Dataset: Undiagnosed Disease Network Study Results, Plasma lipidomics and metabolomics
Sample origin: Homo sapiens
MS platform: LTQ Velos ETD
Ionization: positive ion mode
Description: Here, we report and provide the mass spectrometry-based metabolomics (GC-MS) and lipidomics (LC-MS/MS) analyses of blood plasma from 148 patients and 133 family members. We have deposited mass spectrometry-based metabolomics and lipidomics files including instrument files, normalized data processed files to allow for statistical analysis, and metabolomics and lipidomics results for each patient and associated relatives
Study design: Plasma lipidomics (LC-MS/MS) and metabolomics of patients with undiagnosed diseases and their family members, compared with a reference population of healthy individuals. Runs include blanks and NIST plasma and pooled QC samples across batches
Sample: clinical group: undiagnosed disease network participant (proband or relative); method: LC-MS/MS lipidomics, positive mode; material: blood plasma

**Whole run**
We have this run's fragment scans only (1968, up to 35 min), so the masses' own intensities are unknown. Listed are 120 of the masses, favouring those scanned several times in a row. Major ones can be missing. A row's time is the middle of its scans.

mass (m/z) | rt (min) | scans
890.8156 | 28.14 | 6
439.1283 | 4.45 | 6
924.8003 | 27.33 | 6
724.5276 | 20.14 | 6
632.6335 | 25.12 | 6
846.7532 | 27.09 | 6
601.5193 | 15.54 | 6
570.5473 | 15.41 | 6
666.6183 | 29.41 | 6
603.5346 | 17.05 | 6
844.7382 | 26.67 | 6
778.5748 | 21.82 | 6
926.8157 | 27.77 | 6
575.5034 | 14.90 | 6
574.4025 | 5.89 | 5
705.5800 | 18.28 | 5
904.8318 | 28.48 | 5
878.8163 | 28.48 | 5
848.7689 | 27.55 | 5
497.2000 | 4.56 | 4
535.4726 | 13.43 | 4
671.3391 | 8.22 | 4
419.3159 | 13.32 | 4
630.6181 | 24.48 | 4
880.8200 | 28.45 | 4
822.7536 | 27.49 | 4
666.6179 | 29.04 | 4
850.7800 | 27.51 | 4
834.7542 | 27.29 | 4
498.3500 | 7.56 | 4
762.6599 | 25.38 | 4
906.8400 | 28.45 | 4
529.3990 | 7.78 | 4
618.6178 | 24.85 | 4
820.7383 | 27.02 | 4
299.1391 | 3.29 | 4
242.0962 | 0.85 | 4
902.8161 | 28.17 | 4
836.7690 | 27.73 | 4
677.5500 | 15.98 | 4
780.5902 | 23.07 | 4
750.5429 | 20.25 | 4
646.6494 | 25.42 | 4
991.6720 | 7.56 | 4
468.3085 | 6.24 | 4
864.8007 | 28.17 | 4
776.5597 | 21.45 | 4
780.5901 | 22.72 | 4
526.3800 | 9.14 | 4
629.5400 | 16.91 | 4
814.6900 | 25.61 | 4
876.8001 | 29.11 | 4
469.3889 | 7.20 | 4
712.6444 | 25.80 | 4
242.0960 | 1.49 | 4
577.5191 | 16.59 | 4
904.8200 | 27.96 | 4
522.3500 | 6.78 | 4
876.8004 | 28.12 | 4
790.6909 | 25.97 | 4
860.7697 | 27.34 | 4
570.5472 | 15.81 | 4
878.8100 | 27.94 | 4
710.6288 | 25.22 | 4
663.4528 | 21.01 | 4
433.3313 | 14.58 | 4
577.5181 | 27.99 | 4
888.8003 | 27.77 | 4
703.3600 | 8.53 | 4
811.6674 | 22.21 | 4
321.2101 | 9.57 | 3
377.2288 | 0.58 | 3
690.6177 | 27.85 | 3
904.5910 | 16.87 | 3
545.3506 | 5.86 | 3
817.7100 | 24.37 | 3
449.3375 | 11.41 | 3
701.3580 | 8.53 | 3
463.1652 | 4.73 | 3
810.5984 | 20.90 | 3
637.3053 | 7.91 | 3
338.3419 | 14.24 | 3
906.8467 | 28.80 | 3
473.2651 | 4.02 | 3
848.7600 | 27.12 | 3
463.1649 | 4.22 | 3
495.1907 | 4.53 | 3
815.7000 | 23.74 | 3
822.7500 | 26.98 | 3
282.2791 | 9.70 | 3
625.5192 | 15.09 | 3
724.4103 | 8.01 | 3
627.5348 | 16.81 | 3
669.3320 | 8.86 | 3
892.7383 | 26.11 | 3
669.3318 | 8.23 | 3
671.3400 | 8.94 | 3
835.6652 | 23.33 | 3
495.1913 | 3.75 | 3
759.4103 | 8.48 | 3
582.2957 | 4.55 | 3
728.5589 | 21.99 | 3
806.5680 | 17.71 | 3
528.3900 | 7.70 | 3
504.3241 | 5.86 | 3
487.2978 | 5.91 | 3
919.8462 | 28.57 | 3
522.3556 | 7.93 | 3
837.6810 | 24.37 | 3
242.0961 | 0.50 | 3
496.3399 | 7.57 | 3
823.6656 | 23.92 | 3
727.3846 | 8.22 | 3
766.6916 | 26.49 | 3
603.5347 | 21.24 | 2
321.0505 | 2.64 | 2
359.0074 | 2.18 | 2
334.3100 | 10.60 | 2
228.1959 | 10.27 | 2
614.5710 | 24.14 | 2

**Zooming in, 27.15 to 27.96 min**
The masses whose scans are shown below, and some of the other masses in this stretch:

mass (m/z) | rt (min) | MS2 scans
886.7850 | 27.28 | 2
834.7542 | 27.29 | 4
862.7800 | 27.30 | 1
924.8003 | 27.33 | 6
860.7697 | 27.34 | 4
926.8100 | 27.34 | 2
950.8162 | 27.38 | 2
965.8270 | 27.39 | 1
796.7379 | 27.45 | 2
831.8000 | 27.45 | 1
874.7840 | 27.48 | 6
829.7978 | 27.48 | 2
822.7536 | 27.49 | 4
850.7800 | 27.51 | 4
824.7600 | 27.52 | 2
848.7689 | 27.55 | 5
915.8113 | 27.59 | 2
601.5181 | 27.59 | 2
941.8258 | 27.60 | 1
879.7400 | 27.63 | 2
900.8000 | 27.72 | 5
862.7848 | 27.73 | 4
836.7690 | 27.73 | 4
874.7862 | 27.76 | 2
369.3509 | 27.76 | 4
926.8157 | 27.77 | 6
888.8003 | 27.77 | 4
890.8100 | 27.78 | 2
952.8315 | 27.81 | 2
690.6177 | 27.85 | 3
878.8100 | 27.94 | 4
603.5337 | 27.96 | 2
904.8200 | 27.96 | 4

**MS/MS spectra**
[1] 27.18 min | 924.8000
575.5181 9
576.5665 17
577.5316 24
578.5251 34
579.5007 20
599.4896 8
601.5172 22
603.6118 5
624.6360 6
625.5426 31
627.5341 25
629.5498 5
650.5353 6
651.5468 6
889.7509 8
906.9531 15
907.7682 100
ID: Ion formula C59H106NO6+; adduct and structure open.

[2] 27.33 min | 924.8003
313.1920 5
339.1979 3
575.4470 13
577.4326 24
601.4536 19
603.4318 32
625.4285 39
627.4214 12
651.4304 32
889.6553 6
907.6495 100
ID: Ion formula C59H106NO6+; adduct and structure open. Much of the strong signal is not assigned to this ion.

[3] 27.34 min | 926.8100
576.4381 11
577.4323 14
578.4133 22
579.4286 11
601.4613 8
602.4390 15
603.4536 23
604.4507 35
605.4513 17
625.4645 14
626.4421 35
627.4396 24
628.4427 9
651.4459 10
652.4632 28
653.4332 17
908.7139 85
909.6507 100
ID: Ion formula probably C59H106NO6+. What was isolated is the M+2 isotope of that ion.

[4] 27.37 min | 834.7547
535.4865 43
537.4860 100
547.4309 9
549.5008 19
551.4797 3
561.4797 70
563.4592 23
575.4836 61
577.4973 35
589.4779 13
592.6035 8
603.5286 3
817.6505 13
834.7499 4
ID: Likely formula C52H96O6 ([M+NH4]+, ion C52H100NO6+).

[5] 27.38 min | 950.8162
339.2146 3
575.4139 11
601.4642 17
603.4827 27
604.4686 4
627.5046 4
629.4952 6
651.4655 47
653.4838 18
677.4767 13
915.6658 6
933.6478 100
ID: Ion formula probably C61H108NO6+. Much of the strong signal is not assigned to this ion.

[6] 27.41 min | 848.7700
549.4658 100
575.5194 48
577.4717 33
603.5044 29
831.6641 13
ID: Ion formula probably C53H102NO6+. Much of the strong signal is not assigned to this ion.

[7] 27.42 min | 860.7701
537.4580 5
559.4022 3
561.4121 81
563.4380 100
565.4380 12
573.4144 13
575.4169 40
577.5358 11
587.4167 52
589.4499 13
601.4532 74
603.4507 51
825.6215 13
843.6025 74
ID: Ion formula probably C54H102NO6+. This scan alone may not settle the call. Much of the strong signal is not assigned to this ion.

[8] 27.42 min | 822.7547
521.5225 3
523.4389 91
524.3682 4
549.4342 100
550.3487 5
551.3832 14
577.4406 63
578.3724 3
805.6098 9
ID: Ion formula probably C51H100NO6+. This scan alone may not settle the call. Much of the strong signal is not assigned to this ion.

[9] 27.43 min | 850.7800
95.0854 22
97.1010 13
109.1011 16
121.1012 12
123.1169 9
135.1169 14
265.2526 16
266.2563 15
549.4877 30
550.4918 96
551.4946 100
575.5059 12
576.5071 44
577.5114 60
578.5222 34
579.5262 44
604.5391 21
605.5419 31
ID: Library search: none. No formula scored well. Small ions: 135.1169 C10H15+, 123.1169 C9H15+, 121.1012 C9H13+, 109.1011 C8H13+, 97.1010 C7H13+, 95.0854 C7H11+.

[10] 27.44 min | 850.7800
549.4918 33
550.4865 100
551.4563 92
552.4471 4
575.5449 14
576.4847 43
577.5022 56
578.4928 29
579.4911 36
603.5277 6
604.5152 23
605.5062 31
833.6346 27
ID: Ion formula probably C53H102NO6+. What was isolated is the M+2 isotope of that ion.

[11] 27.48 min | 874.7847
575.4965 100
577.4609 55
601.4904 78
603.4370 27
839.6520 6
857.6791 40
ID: Ion formula probably C55H104NO6+. Much of the strong signal is not assigned to this ion.

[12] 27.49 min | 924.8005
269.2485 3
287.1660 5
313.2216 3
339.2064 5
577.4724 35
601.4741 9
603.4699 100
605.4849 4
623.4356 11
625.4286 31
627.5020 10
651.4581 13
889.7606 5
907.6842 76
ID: Ion formula probably C59H106NO6+. Much of the strong signal is not assigned to this ion.

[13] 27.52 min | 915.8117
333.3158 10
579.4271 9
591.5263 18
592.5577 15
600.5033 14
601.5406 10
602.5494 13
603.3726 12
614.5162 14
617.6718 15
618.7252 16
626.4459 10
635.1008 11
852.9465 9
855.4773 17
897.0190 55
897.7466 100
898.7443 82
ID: Ion formula probably C57H107N2O6+. This ion alone may not settle the call. Much of the strong signal is not assigned to this ion.

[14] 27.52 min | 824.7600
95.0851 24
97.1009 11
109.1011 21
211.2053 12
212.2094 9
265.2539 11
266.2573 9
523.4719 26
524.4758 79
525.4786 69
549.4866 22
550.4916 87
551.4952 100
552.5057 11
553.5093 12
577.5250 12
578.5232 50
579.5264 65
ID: Ion formula C51H100NO6+; adduct and structure open. What was isolated is the M+2 isotope of that ion.

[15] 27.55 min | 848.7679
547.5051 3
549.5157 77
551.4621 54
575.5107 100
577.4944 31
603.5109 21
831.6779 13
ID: Ion formula probably C53H102NO6+.

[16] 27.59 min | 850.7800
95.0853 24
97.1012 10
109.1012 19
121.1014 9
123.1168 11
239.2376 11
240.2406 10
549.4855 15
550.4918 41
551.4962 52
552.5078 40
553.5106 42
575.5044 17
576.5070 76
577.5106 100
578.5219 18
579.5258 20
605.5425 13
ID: Ion formula probably C53H102NO6+. What was isolated is the M+2 isotope of that ion.

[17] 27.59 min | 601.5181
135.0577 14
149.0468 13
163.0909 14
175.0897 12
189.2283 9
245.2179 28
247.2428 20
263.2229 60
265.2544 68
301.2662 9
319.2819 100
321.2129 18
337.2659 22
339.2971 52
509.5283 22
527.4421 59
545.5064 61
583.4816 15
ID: Ion formula probably C39H69O4+. This scan alone may not settle the call.

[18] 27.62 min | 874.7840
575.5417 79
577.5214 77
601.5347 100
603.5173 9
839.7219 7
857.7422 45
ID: Ion formula probably C55H104NO6+.
Assigned peaks:
  575.5417 C38H71O3+
  577.5214 C37H69O4+

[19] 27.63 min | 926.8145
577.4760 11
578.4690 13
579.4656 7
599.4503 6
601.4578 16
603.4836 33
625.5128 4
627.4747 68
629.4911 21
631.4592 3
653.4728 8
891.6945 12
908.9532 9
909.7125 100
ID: Ion formula probably C59H108NO6+. This scan alone may not settle the call. Much of the strong signal is not assigned to this ion.

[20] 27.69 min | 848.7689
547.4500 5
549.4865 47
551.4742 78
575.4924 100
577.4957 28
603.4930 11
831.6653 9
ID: Ion formula probably C53H102NO6+. Likely class: Glycerolipids.
Assigned peaks:
  549.4865 C35H65O4+
  575.4924 C36H65NO4+•

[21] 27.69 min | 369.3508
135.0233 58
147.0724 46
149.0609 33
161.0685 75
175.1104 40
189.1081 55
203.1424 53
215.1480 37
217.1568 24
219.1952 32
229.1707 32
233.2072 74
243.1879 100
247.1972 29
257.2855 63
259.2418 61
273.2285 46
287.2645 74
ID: Ion formula probably C27H45+. This scan alone may not settle the call. Much of the strong signal is not assigned to this ion.

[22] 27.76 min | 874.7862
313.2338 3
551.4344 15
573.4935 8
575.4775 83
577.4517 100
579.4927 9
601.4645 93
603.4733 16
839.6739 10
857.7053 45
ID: Ion formula C55H104NO6+; adduct and structure open. This scan alone may not settle the call. Much of the strong signal is not assigned to this ion.

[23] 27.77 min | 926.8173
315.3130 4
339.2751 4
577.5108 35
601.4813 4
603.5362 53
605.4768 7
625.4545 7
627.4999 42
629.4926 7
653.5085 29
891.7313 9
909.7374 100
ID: Ion formula C59H108NO6+; adduct and structure open.

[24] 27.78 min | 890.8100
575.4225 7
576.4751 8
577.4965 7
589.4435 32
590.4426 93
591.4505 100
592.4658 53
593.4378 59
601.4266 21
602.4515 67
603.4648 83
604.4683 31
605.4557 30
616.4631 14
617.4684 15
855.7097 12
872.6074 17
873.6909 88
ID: Ion formula probably C56H106NO6+. What was isolated is the M+2 isotope of that ion.

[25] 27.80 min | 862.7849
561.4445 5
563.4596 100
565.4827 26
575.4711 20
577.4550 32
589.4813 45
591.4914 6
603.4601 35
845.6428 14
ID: Ion formula C54H104NO6+; adduct and structure open. This scan alone may not settle the call. Much of the strong signal is not assigned to this ion.

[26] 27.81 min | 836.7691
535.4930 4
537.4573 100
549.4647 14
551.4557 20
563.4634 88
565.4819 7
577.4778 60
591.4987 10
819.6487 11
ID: Ion formula C52H102NO6+; adduct and structure open. This scan alone may not settle the call. Much of the strong signal is not assigned to this ion.

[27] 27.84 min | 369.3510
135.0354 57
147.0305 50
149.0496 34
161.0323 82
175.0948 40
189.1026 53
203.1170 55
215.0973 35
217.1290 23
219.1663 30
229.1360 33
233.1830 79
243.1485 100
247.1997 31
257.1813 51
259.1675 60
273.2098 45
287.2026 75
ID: Ion formula C27H45+; adduct and structure open. This scan alone may not settle the call. Much of the strong signal is not assigned to this ion.

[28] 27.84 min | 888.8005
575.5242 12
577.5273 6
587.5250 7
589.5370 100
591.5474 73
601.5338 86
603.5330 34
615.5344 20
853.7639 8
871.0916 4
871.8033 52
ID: Ion formula C56H106NO6+; adduct and structure open.

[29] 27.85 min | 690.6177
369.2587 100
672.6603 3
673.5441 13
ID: Probably CE 20:4, C47H76O2, as [M+NH4]+. This scan alone may not settle the call.
Assigned peaks:
  369.2587 C28H33+

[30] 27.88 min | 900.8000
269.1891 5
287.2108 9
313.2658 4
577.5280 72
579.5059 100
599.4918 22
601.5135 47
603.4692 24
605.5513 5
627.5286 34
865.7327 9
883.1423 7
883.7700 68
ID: Ion formula C57H106NO6+; adduct and structure open.

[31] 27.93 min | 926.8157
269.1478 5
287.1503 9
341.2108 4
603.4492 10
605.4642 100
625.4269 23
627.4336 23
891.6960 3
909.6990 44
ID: Ion formula probably C59H108NO6+.
Assigned peaks:
  287.1503 C14H23O6+
  605.4642 C36H63NO6+•

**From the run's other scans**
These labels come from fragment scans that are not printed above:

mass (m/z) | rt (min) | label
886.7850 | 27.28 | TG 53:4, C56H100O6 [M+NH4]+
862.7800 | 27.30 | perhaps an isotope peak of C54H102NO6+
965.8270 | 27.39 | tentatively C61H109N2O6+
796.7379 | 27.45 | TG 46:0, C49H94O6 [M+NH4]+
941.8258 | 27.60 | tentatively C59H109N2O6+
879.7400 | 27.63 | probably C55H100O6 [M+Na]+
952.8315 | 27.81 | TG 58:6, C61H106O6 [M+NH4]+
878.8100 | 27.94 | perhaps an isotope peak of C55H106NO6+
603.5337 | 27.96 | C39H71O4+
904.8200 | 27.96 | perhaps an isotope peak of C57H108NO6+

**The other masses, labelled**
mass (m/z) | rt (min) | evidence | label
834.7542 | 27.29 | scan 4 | probably C52H96O6 [M+NH4]+
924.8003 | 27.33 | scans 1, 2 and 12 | probably C59H106NO6+
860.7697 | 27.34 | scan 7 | tentatively C54H102NO6+ (the spectrum may be mixed)
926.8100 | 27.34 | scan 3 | perhaps an isotope peak of C59H106NO6+
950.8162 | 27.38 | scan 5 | tentatively C61H108NO6+ (the spectrum may be mixed)
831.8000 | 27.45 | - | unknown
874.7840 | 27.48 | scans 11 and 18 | tentatively C55H104NO6+ (the spectrum may be mixed)
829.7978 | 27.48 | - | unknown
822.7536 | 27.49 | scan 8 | tentatively C51H100NO6+ (the spectrum may be mixed)
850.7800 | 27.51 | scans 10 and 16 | perhaps an isotope peak of C53H102NO6+
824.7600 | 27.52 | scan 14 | perhaps an isotope peak of C51H100NO6+
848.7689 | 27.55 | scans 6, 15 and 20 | tentatively C53H102NO6+ (the spectrum may be mixed)
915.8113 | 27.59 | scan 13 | tentatively C57H107N2O6+ (the spectrum may be mixed)
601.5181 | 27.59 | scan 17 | tentatively C39H69O4+
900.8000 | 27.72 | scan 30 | probably C57H106NO6+
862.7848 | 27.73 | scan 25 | probably C54H104NO6+ (the spectrum may be mixed)
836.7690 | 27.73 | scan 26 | probably C52H102NO6+ (the spectrum may be mixed)
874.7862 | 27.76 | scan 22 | probably C55H104NO6+ (the spectrum may be mixed)
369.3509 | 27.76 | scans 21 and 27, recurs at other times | tentatively C27H45+ (the spectrum may be mixed) (perhaps background, or a peak's tail)
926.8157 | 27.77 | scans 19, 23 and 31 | tentatively C59H108NO6+ (the spectrum may be mixed)
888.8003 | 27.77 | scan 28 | probably C56H106NO6+
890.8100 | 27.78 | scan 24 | perhaps an isotope peak of C56H106NO6+
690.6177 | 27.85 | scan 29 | likely CE 20:4, C47H76O2 [M+NH4]+